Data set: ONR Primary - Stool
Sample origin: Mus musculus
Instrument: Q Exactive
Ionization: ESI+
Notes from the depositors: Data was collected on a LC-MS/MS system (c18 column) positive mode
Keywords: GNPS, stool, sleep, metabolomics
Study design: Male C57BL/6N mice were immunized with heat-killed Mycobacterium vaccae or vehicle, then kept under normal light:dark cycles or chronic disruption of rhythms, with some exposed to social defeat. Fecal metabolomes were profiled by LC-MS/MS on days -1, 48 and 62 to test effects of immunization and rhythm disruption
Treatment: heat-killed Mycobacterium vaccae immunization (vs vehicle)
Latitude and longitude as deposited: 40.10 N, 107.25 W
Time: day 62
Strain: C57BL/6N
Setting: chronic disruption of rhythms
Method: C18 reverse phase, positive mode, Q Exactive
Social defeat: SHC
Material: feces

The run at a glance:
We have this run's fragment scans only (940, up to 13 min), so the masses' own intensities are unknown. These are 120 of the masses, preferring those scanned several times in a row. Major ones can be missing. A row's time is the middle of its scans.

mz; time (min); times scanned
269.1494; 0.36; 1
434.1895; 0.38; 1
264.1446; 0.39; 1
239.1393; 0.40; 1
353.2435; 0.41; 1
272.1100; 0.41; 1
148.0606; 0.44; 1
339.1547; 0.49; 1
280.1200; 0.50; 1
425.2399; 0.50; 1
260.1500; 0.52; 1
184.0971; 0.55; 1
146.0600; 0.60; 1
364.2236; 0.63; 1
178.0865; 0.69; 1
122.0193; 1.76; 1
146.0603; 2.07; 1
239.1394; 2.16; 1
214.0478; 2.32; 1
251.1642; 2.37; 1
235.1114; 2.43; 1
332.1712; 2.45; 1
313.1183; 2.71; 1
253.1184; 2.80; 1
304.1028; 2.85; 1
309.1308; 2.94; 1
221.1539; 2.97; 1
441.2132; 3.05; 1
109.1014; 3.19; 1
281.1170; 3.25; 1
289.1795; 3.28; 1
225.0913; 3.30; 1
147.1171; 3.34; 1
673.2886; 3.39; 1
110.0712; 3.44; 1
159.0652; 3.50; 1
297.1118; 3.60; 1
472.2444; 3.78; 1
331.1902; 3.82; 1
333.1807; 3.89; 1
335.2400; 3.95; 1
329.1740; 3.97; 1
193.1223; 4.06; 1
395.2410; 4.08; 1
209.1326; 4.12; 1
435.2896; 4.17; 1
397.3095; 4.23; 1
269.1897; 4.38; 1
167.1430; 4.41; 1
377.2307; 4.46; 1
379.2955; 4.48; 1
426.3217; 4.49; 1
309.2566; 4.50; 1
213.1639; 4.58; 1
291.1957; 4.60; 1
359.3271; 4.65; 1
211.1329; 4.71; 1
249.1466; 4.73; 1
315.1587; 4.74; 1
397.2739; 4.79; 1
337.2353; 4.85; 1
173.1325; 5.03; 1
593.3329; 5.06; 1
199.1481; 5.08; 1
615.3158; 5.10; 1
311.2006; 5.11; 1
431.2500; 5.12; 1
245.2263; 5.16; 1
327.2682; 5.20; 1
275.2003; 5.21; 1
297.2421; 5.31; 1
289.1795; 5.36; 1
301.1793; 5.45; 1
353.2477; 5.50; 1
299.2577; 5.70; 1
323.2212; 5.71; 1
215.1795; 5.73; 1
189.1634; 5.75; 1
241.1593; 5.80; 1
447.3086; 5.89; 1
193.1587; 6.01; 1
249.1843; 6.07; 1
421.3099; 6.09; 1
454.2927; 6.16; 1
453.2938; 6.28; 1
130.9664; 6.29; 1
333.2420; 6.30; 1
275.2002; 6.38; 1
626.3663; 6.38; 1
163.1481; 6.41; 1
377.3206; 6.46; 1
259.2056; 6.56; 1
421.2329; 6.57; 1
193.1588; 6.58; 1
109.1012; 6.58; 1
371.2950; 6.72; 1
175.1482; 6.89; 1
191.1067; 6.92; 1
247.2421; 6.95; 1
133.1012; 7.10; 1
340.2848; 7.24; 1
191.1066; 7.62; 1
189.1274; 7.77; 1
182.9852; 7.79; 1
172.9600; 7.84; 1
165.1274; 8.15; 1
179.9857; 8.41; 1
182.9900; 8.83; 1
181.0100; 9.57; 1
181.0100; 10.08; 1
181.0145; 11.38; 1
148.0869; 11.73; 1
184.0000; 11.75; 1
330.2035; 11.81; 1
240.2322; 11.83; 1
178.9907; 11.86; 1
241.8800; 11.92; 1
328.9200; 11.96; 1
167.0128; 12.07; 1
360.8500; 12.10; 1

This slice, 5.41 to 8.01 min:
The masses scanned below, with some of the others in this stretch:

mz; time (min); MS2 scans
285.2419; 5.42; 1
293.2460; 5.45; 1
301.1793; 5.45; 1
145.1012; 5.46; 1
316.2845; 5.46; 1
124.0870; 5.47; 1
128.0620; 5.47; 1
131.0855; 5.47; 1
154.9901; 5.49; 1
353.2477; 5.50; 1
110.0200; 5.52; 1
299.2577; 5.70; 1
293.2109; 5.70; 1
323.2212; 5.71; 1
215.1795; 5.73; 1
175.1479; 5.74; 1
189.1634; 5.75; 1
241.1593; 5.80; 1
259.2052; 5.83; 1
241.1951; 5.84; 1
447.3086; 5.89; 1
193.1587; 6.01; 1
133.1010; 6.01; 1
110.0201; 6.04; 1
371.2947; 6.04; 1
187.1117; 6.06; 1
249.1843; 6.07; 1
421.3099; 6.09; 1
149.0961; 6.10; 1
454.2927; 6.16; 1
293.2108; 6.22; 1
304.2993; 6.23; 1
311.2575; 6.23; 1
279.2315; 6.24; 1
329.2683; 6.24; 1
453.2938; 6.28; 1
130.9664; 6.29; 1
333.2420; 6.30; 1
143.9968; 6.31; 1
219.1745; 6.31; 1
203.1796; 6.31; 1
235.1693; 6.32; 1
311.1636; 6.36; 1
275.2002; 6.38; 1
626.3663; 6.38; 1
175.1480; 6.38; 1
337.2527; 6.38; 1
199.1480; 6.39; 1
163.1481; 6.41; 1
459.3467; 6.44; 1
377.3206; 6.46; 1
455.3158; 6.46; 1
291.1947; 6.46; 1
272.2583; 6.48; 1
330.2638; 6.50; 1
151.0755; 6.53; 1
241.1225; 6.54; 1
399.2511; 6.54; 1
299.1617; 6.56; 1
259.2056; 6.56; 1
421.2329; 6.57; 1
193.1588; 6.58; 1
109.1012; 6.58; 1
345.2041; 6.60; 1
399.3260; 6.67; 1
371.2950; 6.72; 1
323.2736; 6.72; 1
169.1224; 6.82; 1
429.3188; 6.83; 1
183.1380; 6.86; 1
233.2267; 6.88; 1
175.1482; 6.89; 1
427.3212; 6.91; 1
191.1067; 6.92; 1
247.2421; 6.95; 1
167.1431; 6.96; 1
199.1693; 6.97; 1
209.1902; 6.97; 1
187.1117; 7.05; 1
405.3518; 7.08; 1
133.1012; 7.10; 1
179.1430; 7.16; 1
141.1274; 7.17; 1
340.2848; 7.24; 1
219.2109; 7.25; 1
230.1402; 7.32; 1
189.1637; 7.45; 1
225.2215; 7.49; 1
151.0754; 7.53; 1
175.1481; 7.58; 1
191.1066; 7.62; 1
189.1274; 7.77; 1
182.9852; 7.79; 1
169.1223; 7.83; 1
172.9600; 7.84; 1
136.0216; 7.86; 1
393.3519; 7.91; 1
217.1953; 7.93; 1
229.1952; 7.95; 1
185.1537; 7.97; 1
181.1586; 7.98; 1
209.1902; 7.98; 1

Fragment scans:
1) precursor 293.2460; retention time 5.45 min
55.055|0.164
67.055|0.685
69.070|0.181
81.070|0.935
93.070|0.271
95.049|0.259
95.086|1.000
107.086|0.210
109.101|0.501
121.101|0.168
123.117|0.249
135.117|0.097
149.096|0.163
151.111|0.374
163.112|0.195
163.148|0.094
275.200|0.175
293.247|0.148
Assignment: A weak lead: FA 18:3 methyl ester, C19H32O2, [M+H]+.
Peaks:
  55.055 C4H7+
  67.055 C5H7+
  69.070 C5H9+
  81.070 C6H9+
  93.070 C7H9+
  95.049 C6H7O+
  95.086 C7H11+
  107.086 C8H11+
  109.101 C8H13+
  121.101 C9H13+
  123.117 C9H15+
  135.117 C10H15+
  149.096 C10H13O+
  151.111 C10H15O+
  163.112 C11H15O+
  163.148 C12H19+
  293.247 C19H33O2+ precursor

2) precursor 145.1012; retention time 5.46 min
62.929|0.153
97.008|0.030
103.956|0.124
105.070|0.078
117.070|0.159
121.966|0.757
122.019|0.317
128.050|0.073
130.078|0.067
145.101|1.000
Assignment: Composition C11H13+; not identified further. A better scan would help confirm this. Some main peaks are unassigned, so the spectrum may be mixed.

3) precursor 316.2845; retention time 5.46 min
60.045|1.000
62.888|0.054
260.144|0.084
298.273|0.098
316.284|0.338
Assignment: Composition C18H38NO3+; not identified further.
Peaks:
  60.045 C2H6NO+
  298.273 C18H36NO2+ (H2O lost)
  316.284 C18H38NO3+ precursor

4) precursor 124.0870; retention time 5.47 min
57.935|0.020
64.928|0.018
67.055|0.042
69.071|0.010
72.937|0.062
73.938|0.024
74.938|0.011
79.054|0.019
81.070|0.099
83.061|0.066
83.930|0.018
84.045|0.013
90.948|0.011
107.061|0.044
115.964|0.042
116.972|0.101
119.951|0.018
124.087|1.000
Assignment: Composition C6H10N3+; not identified further.

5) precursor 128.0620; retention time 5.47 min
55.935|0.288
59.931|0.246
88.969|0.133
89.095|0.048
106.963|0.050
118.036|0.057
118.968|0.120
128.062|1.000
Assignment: Reads as inorganic or metal-containing ion.

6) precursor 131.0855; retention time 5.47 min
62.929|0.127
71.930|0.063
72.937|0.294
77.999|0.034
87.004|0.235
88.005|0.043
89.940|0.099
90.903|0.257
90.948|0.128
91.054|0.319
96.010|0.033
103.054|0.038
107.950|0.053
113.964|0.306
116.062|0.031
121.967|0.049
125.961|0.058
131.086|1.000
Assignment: Tentative composition C10H11+. Some main peaks are unassigned, so the spectrum may be mixed.

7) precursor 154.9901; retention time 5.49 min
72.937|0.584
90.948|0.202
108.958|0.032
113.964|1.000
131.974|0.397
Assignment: Reads as inorganic or metal-containing ion.

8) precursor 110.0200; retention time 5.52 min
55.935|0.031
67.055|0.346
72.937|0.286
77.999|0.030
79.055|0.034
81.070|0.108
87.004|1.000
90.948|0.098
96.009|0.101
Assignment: Reads as inorganic or metal-containing ion. A better scan would help confirm this.

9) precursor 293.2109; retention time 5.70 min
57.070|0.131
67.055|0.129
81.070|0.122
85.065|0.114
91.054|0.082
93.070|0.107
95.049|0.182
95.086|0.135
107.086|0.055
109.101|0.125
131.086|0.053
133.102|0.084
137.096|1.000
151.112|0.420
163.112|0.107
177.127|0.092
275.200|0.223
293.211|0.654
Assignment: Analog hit: FA 18:3;O | [M+H-H2O]+ | delta +15.9949 | +O. That gives C18H29O3+. The link is tentative.
Peaks:
  57.070 C4H9+
  67.055 C5H7+
  81.070 C6H9+
  85.065 C5H9O+
  91.054 C7H7+
  93.070 C7H9+
  95.049 C6H7O+
  95.086 C7H11+
  107.086 C8H11+
  109.101 C8H13+
  131.086 C10H11+
  133.102 C10H13+
  137.096 C9H13O+
  151.112 C10H15O+
  163.112 C11H15O+
  177.127 C12H17O+
  293.211 C18H29O3+ precursor

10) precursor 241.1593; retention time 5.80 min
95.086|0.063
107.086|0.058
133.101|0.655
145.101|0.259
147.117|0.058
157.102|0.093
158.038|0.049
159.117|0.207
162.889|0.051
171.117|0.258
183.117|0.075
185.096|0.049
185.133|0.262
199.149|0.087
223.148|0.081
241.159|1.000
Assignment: Composition C17H21O+; not identified further.
Peaks:
  95.086 C7H11+
  107.086 C8H11+
  133.101 C10H13+
  145.101 C11H13+ (C6H8O lost)
  147.117 C11H15+ (C6H6O lost)
  157.102 C12H13+ (C5H8O lost)
  159.117 C12H15+ (C5H6O lost)
  171.117 C13H15+ (C4H6O lost)
  183.117 C14H15+ (C3H6O lost)
  185.096 C13H13O+ (C4H8 lost)
  185.133 C14H17+ (C3H4O lost)
  199.149 C15H19+ (C2H2O lost)
  223.148 C17H19+ (H2O lost)
  241.159 C17H21O+ precursor

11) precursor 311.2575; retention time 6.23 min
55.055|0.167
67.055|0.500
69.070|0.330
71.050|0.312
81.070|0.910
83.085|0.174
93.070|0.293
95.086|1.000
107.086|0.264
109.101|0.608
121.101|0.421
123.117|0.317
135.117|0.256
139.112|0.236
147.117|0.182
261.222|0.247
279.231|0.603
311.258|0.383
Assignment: Composition C19H35O3+; not identified further.
Peaks:
  55.055 C4H7+
  67.055 C5H7+
  69.070 C5H9+
  71.050 C4H7O+
  81.070 C6H9+
  83.085 C6H11+
  93.070 C7H9+
  95.086 C7H11+
  107.086 C8H11+
  109.101 C8H13+
  121.101 C9H13+
  123.117 C9H15+
  135.117 C10H15+
  139.112 C9H15O+
  147.117 C11H15+
  261.222 C18H29O+
  279.231 C18H31O2+ (CH4O lost)
  311.258 C19H35O3+ precursor

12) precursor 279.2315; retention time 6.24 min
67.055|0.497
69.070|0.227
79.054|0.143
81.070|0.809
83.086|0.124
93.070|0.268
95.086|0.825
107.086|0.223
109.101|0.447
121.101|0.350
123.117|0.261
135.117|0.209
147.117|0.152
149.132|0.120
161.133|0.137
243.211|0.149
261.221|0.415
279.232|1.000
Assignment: Composition C18H31O2+; not identified further. Likely class: Fatty Acyls.
Peaks:
  67.055 C5H7+
  69.070 C5H9+
  79.054 C6H7+
  81.070 C6H9+
  83.086 C6H11+
  93.070 C7H9+
  95.086 C7H11+
  107.086 C8H11+
  109.101 C8H13+
  121.101 C9H13+
  123.117 C9H15+
  135.117 C10H15+
  147.117 C11H15+
  149.132 C11H17+
  161.133 C12H17+
  243.211 C18H27+ (2 H2O lost)
  261.221 C18H29O+ (H2O lost)
  279.232 C18H31O2+ precursor

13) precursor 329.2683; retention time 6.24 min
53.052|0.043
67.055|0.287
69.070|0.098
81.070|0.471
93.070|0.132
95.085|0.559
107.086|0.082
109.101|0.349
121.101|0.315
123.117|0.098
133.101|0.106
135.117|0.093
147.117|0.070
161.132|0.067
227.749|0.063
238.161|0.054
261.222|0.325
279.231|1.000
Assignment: Composition C19H37O4+; not identified further.
Peaks:
  67.055 C5H7+
  69.070 C5H9+
  81.070 C6H9+
  93.070 C7H9+
  95.085 C7H11+
  107.086 C8H11+
  109.101 C8H13+
  121.101 C9H13+
  123.117 C9H15+
  133.101 C10H13+
  135.117 C10H15+
  147.117 C11H15+
  161.132 C12H17+
  261.222 C18H29O+
  279.231 C18H31O2+

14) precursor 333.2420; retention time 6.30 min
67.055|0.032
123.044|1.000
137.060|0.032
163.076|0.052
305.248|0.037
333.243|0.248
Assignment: Composition C21H33O3+; not identified further.
Peaks:
  123.044 C7H7O2+
  163.076 C10H11O2+
  333.243 C21H33O3+ precursor

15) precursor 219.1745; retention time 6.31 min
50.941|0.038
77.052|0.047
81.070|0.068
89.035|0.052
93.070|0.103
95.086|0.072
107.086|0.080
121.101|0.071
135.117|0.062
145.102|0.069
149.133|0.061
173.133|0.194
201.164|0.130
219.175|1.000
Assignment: Composition C15H23O+; not identified further.
Peaks:
  81.070 C6H9+
  93.070 C7H9+
  95.086 C7H11+
  107.086 C8H11+
  121.101 C9H13+ (C6H10O lost)
  135.117 C10H15+ (C5H8O lost)
  145.102 C11H13+ (C4H10O lost)
  149.133 C11H17+ (C4H6O lost)
  173.133 C13H17+ (C2H6O lost)
  201.164 C15H21+ (H2O lost)
  219.175 C15H23O+ precursor

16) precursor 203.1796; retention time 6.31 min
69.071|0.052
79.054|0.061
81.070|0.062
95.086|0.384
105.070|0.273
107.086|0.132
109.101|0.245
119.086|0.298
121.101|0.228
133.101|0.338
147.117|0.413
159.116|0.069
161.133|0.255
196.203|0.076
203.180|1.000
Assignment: Composition C15H23+; not identified further.
Peaks:
  69.071 C5H9+
  79.054 C6H7+
  81.070 C6H9+
  95.086 C7H11+
  105.070 C8H9+ (C7H14 lost)
  107.086 C8H11+ (C7H12 lost)
  109.101 C8H13+ (C7H10 lost)
  119.086 C9H11+ (C6H12 lost)
  121.101 C9H13+ (C6H10 lost)
  133.101 C10H13+ (C5H10 lost)
  147.117 C11H15+ (C4H8 lost)
  159.116 C12H15+ (C3H8 lost)
  161.133 C12H17+ (C3H6 lost)
  203.180 C15H23+ precursor

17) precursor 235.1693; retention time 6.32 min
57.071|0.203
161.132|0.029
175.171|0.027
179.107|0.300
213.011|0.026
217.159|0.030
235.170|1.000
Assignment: Composition C15H23O2+; not identified further.
Peaks:
  57.071 C4H9+
  161.132 C12H17+ (C3H6O2 lost)
  179.107 C11H15O2+ (C4H8 lost)
  217.159 C15H21O+ (H2O lost)
  235.170 C15H23O2+ precursor

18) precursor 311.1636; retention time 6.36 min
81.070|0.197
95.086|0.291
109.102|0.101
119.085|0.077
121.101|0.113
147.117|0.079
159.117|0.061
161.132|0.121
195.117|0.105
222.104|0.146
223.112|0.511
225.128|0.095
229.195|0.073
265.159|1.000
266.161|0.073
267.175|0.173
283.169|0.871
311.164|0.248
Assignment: Composition C20H23O3+; not identified further.
Peaks:
  81.070 C6H9+
  95.086 C7H11+
  109.102 C8H13+
  119.085 C9H11+
  121.101 C9H13+
  147.117 C11H15+
  159.117 C12H15+
  161.132 C12H17+
  195.117 C15H15+
  222.104 C16H14O+•
  223.112 C16H15O+ (C4H8O2 lost)
  225.128 C16H17O+ (C4H6O2 lost)
  265.159 C19H21O+ (CH2O2 lost)
  267.175 C19H23O+ (CO2 lost)
  283.169 C19H23O2+ (CO lost)
  311.164 C20H23O3+ precursor

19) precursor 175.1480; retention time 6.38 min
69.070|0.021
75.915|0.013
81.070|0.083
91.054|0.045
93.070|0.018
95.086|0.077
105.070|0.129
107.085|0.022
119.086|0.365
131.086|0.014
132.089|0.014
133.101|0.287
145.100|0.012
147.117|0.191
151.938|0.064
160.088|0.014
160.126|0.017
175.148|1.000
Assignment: Composition C13H19+; not identified further.
Peaks:
  69.070 C5H9+
  81.070 C6H9+ (C7H10 lost)
  91.054 C7H7+ (C6H12 lost)
  93.070 C7H9+ (C6H10 lost)
  95.086 C7H11+ (C6H8 lost)
  105.070 C8H9+ (C5H10 lost)
  107.085 C8H11+ (C5H8 lost)
  119.086 C9H11+ (C4H8 lost)
  133.101 C10H13+ (C3H6 lost)
  147.117 C11H15+ (C2H4 lost)
  175.148 C13H19+ precursor

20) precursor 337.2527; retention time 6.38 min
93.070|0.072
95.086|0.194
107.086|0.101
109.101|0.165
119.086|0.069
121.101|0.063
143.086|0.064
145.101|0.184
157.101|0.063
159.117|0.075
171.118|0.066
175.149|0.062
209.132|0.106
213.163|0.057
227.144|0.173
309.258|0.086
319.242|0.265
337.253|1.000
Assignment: Composition C24H33O+; not identified further.
Peaks:
  93.070 C7H9+
  95.086 C7H11+
  107.086 C8H11+
  109.101 C8H13+
  119.086 C9H11+
  121.101 C9H13+
  143.086 C11H11+
  145.101 C11H13+
  157.101 C12H13+
  159.117 C12H15+
  175.149 C13H19+
  209.132 C16H17+
  213.163 C16H21+
  227.144 C16H19O+
  309.258 C23H33+ (CO lost)
  319.242 C24H31+ (H2O lost)
  337.253 C24H33O+ precursor

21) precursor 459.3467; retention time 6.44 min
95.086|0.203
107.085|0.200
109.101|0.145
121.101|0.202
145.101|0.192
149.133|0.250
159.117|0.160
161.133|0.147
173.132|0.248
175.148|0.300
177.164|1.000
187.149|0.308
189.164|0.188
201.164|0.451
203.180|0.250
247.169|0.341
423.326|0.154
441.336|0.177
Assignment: Ion C29H47O4+, likely [M+H]+ of C29H46O4; structure open.
Peaks:
  95.086 C7H11+
  107.085 C8H11+
  109.101 C8H13+
  121.101 C9H13+
  145.101 C11H13+
  149.133 C11H17+
  159.117 C12H15+
  161.133 C12H17+
  173.132 C13H17+
  175.148 C13H19+
  177.164 C13H21+
  187.149 C14H19+
  189.164 C14H21+
  201.164 C15H21+
  203.180 C15H23+
  247.169 C16H23O2+
  423.326 C29H43O2+ (2 H2O lost)
  441.336 C29H45O3+ (H2O lost)

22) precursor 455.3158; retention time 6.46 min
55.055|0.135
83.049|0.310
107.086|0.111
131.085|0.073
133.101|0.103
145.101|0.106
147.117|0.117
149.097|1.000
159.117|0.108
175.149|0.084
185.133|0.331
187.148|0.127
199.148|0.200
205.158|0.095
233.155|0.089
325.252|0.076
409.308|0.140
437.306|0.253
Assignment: Composition C29H43O4+; not identified further.
Peaks:
  55.055 C4H7+
  83.049 C5H7O+
  107.086 C8H11+
  131.085 C10H11+
  133.101 C10H13+
  145.101 C11H13+
  147.117 C11H15+
  149.097 C10H13O+
  159.117 C12H15+
  175.149 C13H19+
  185.133 C14H17+
  187.148 C14H19+
  199.148 C15H19+
  205.158 C14H21O+
  233.155 C15H21O2+
  325.252 C23H33O+
  437.306 C29H41O3+ (H2O lost)

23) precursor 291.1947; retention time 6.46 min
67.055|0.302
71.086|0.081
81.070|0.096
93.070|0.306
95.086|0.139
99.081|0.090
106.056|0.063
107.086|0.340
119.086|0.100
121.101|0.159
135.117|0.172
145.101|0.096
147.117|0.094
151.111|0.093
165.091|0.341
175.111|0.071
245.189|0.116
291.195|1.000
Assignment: Composition C18H27O3+; not identified further.
Peaks:
  67.055 C5H7+
  71.086 C5H11+
  81.070 C6H9+
  93.070 C7H9+
  95.086 C7H11+
  99.081 C6H11O+
  107.086 C8H11+
  119.086 C9H11+
  121.101 C9H13+
  135.117 C10H15+
  145.101 C11H13+
  147.117 C11H15+
  151.111 C10H15O+
  165.091 C10H13O2+
  175.111 C12H15O+
  291.195 C18H27O3+ precursor

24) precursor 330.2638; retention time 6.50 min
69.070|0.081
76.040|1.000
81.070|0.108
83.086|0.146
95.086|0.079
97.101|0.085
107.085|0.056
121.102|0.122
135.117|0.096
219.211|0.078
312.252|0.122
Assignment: [M+H]+ of 3-hydroxyhexadecanoyl glycine (C18H35NO4); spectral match. CCCCCCCCCCCCCC(O)CC(=O)NCC(=O)O The spectrum does not place double bonds or branches. Class: Carboxylic acids and derivatives.
Peaks:
  69.070 C5H9+
  76.040 C2H6NO2+
  81.070 C6H9+
  83.086 C6H11+
  95.086 C7H11+
  97.101 C7H13+
  107.085 C8H11+
  121.102 C9H13+
  135.117 C10H15+
  219.211 C16H27+
  312.252 C18H34NO3+ (H2O lost)

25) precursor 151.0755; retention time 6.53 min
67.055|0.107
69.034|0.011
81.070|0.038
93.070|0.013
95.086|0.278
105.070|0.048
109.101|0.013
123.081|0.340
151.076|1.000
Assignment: Composition C9H11O2+; not identified further.
Peaks:
  67.055 C5H7+ (C4H4O2 lost)
  81.070 C6H9+ (C3H2O2 lost)
  95.086 C7H11+ (C2O2 lost)
  105.070 C8H9+ (CH2O2 lost)
  123.081 C8H11O+ (CO lost)
  151.076 C9H11O2+ precursor

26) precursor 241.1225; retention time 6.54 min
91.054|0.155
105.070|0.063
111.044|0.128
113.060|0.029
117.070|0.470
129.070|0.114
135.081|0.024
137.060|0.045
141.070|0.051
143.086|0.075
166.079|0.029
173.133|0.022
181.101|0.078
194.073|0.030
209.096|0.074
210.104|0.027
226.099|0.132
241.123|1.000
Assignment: Composition C16H17O2+; not identified further.
Peaks:
  91.054 C7H7+
  105.070 C8H9+
  111.044 C6H7O2+
  113.060 C6H9O2+
  117.070 C9H9+
  129.070 C10H9+
  135.081 C9H11O+
  137.060 C8H9O2+
  141.070 C11H9+
  143.086 C11H11+ (C5H6O2 lost)
  181.101 C14H13+ (C2H4O2 lost)
  209.096 C15H13O+ (CH4O lost)
  226.099 C15H14O2+•
  241.123 C16H17O2+ precursor

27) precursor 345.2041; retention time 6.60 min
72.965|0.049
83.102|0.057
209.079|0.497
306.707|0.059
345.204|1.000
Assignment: Tentative composition C19H30NaO4+.
Peaks:
  209.079 C9H14NaO4+
  345.204 C19H30NaO4+ precursor

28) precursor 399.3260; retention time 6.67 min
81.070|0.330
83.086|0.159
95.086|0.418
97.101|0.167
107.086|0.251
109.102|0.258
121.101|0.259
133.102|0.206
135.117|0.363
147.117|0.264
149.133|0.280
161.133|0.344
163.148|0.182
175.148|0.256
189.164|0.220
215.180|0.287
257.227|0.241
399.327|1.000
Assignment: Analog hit: ChenoDeoxyCholic acid | CC(CCC(=O)O)C1CCC2C3C(O)CC4CC(O)CCC4(C)C3CCC12C | [M+H-2H2O]+ | delta +42.0470 | +C3H6. That gives C27H43O2+. Treat the relationship as a lead only.
Peaks:
  81.070 C6H9+
  83.086 C6H11+
  95.086 C7H11+
  97.101 C7H13+
  107.086 C8H11+
  109.102 C8H13+
  121.101 C9H13+
  133.102 C10H13+
  135.117 C10H15+
  147.117 C11H15+
  149.133 C11H17+
  161.133 C12H17+
  163.148 C12H19+
  175.148 C13H19+
  189.164 C14H21+
  215.180 C16H23+
  257.227 C19H29+
  399.327 C27H43O2+ precursor

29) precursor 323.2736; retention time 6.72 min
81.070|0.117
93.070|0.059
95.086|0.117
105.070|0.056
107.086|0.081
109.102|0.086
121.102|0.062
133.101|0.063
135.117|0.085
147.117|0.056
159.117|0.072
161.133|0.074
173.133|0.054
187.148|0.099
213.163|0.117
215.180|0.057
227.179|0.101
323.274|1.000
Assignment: Composition C24H35+; not identified further.
Peaks:
  81.070 C6H9+
  93.070 C7H9+
  95.086 C7H11+
  105.070 C8H9+
  107.086 C8H11+
  109.102 C8H13+
  121.102 C9H13+
  133.101 C10H13+
  135.117 C10H15+
  147.117 C11H15+
  159.117 C12H15+
  161.133 C12H17+
  173.133 C13H17+
  187.148 C14H19+
  213.163 C16H21+
  215.180 C16H23+
  227.179 C17H23+ (C7H12 lost)
  323.274 C24H35+ precursor

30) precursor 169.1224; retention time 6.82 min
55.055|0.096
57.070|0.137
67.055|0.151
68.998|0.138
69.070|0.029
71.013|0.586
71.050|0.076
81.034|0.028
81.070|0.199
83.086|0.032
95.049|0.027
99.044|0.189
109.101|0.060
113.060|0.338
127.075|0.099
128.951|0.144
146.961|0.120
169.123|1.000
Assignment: Ion C10H17O2+, likely [M+H]+ of C10H16O2; structure open.
Peaks:
  55.055 C4H7+
  57.070 C4H9+
  67.055 C5H7+
  68.998 C3HO2+
  69.070 C5H9+
  71.013 C3H3O2+ (C7H14 lost)
  71.050 C4H7O+ (C6H10O lost)
  81.034 C5H5O+ (C5H12O lost)
  81.070 C6H9+ (C4H8O2 lost)
  83.086 C6H11+ (C4H6O2 lost)
  95.049 C6H7O+ (C4H10O lost)
  99.044 C5H7O2+ (C5H10 lost)
  109.101 C8H13+ (C2H4O2 lost)
  113.060 C6H9O2+ (C4H8 lost)
  127.075 C7H11O2+ (C3H6 lost)
  169.123 C10H17O2+ precursor

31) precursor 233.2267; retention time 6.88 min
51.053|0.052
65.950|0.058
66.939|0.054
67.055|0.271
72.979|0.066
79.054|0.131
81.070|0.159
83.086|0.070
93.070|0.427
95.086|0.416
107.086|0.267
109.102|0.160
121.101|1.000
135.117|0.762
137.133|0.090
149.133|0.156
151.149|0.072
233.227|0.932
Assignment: Composition C17H29+; not identified further.
Peaks:
  67.055 C5H7+
  79.054 C6H7+
  81.070 C6H9+
  83.086 C6H11+
  93.070 C7H9+
  95.086 C7H11+
  107.086 C8H11+
  109.102 C8H13+
  121.101 C9H13+
  135.117 C10H15+ (C7H14 lost)
  137.133 C10H17+ (C7H12 lost)
  149.133 C11H17+ (C6H12 lost)
  151.149 C11H19+ (C6H10 lost)
  233.227 C17H29+ precursor

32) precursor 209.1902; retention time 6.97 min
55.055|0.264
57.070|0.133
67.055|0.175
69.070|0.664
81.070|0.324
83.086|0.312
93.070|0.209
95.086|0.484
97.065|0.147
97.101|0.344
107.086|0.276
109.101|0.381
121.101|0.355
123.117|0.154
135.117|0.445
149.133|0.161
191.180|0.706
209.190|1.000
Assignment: FA 14:1, C14H26O2, [M+H-H2O]+ (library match). Compound class: fatty acid.
Peaks:
  81.070 C6H9+
  83.086 C6H11+
  93.070 C7H9+
  95.086 C7H11+
  97.065 C6H9O+
  97.101 C7H13+
  107.086 C8H11+
  109.101 C8H13+
  121.101 C9H13+ (C5H12O lost)
  123.117 C9H15+ (C5H10O lost)
  135.117 C10H15+ (C4H10O lost)
  149.133 C11H17+ (C3H8O lost)
  191.180 C14H23+ (H2O lost)
  209.190 C14H25O+ precursor

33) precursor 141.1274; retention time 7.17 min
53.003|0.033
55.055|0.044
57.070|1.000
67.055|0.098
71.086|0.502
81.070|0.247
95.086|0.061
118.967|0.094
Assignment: Composition C9H17O+; not identified further.
Peaks:
  55.055 C4H7+ (C5H10O lost)
  57.070 C4H9+ (C5H8O lost)
  67.055 C5H7+ (C4H10O lost)
  71.086 C5H11+ (C4H6O lost)
  81.070 C6H9+ (C3H8O lost)
  95.086 C7H11+ (C2H6O lost)

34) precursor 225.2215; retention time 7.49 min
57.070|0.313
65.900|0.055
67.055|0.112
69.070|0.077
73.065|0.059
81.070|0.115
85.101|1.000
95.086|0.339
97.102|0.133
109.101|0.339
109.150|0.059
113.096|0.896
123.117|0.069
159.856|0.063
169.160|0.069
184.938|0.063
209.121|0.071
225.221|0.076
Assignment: Composition C15H29O+; not identified further.
Peaks:
  57.070 C4H9+
  67.055 C5H7+
  69.070 C5H9+
  73.065 C4H9O+
  81.070 C6H9+
  85.101 C6H13+
  95.086 C7H11+
  97.102 C7H13+
  109.101 C8H13+
  113.096 C7H13O+
  123.117 C9H15+
  225.221 C15H29O+ precursor

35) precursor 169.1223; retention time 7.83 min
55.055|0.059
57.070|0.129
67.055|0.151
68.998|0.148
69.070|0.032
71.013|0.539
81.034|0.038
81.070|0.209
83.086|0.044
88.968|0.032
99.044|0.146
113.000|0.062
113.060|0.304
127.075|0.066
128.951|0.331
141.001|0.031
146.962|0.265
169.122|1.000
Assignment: Ion C10H17O2+, likely [M+H]+ of C10H16O2; structure open.
Ranked candidates for C10H16O2 [M+H]+:
  dec-1-ene-1,3-dione, CCCCCCCC(=O)C=C=O: 0.15
  4-heptyloxet-2-one, CCCCCCCC1=CC(=O)O1: 0.04
  3-octylideneoxiran-2-one, CCCCCCCC=C1OC1=O: 0.03
  something else: 0.78
Peaks:
  55.055 C4H7+
  57.070 C4H9+
  67.055 C5H7+
  68.998 C3HO2+
  69.070 C5H9+
  71.013 C3H3O2+ (C7H14 lost)
  81.034 C5H5O+ (C5H12O lost)
  81.070 C6H9+ (C4H8O2 lost)
  83.086 C6H11+ (C4H6O2 lost)
  99.044 C5H7O2+ (C5H10 lost)
  113.060 C6H9O2+ (C4H8 lost)
  127.075 C7H11O2+ (C3H6 lost)
  169.122 C10H17O2+ precursor

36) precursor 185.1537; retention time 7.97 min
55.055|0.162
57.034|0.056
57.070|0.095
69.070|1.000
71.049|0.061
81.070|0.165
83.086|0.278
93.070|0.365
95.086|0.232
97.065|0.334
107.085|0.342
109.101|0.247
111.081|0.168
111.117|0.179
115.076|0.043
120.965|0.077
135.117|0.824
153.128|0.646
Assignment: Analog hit: 10-Hydroxydecanoic acid | O=C(O)CCCCCCCCCO | [M+H-H2O]+ | delta +14.0157 | +CH2. That gives C11H21O2+. Probably one more CH2 (methylated form or homolog); the site is not known.
Peaks:
  55.055 C4H7+
  57.034 C3H5O+
  57.070 C4H9+
  69.070 C5H9+
  71.049 C4H7O+
  81.070 C6H9+
  83.086 C6H11+
  93.070 C7H9+
  95.086 C7H11+ (C4H10O2 lost)
  97.065 C6H9O+ (C5H12O lost)
  107.085 C8H11+
  109.101 C8H13+ (C3H8O2 lost)
  111.081 C7H11O+ (C4H10O lost)
  111.117 C8H15+ (C3H6O2 lost)
  115.076 C6H11O2+ (C5H10 lost)
  135.117 C10H15+
  153.128 C10H17O+ (CH4O lost)

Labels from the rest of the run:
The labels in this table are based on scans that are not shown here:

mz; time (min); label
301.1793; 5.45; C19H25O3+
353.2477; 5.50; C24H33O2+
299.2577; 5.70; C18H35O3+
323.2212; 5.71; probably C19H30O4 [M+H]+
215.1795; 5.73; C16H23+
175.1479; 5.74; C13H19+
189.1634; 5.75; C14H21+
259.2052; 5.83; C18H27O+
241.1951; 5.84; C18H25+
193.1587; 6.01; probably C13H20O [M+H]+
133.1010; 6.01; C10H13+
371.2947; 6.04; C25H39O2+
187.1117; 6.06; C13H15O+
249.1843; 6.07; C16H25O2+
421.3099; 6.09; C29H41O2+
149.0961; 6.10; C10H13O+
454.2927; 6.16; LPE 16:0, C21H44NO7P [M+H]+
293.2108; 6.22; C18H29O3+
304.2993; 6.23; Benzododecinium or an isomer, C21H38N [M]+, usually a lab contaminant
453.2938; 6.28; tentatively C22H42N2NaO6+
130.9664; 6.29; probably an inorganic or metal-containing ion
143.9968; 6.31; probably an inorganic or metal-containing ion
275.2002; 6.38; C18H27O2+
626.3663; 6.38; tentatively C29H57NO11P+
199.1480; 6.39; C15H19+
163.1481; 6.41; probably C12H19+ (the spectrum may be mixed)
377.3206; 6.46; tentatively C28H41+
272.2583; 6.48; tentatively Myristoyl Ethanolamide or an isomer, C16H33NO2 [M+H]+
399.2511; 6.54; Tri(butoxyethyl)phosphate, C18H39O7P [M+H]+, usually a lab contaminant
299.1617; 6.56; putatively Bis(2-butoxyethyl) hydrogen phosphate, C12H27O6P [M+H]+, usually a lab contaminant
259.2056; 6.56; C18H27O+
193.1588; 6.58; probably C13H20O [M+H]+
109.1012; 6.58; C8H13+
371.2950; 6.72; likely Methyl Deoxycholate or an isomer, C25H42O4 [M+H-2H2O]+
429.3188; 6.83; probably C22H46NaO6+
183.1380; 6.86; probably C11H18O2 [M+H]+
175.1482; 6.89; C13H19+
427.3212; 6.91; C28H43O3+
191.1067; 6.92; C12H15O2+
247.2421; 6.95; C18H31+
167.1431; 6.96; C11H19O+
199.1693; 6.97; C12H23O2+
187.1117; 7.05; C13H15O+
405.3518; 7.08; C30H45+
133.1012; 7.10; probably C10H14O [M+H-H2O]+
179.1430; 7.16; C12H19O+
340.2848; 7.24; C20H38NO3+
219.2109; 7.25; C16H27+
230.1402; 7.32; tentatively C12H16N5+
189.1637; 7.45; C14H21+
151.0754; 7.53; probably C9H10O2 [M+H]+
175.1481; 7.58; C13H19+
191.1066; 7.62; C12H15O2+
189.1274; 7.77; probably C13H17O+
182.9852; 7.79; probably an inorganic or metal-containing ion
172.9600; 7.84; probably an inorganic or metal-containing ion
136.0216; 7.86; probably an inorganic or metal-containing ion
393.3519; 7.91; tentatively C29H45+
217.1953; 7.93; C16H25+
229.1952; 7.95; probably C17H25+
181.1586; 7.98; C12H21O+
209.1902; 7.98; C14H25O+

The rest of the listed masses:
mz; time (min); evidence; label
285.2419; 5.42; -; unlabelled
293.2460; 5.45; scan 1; tentatively FA 18:3 methyl ester, C19H32O2 [M+H]+
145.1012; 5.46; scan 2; probably C11H13+ (the spectrum may be mixed)
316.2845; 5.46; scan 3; C18H38NO3+
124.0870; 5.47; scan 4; probably C6H10N3+
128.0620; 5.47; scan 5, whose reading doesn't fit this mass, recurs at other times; unlabelled (perhaps background, or a peak's tail)
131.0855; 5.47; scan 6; tentatively C10H11+ (the spectrum may be mixed)
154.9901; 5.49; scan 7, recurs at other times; probably an inorganic or metal-containing ion (perhaps background, or a peak's tail)
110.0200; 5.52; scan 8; probably an inorganic or metal-containing ion
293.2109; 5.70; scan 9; C18H29O3+
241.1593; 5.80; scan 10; C17H21O+
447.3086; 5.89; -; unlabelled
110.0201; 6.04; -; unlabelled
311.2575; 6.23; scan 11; C19H35O3+
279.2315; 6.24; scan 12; C18H31O2+
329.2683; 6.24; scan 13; C19H37O4+
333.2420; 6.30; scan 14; C21H33O3+
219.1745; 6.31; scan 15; C15H23O+
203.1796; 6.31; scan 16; C15H23+
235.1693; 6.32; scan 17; C15H23O2+
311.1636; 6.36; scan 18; C20H23O3+
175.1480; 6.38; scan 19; C13H19+
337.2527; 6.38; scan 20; C24H33O+
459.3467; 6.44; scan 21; probably C29H46O4 [M+H]+
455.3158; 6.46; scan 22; C29H43O4+
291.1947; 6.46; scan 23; C18H27O3+
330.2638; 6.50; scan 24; putatively 3-hydroxyhexadecanoyl glycine or an isomer, C18H35NO4 [M+H]+
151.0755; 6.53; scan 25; C9H11O2+
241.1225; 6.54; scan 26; C16H17O2+
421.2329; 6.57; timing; probably [M+Na]+ of the molecule that gives 399.2511 (Tri(butoxyethyl)phosphate), usually a lab contaminant
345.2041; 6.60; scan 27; tentatively C19H30NaO4+
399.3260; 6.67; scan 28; C27H43O2+
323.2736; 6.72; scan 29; C24H35+
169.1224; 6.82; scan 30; probably C10H16O2 [M+H]+
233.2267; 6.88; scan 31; C17H29+
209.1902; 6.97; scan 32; putatively FA 14:1, C14H26O2 [M+H-H2O]+
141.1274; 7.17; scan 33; C9H17O+
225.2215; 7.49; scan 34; C15H29O+
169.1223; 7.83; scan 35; probably C10H16O2 [M+H]+
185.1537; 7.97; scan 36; C11H21O2+

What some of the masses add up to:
- At 6.54 min, 2 masses probably come from one molecule, Tri(butoxyethyl)phosphate (C18H39O7P), usually a lab contaminant: 399.2511 [M+H]+ and 421.2329 [M+Na]+.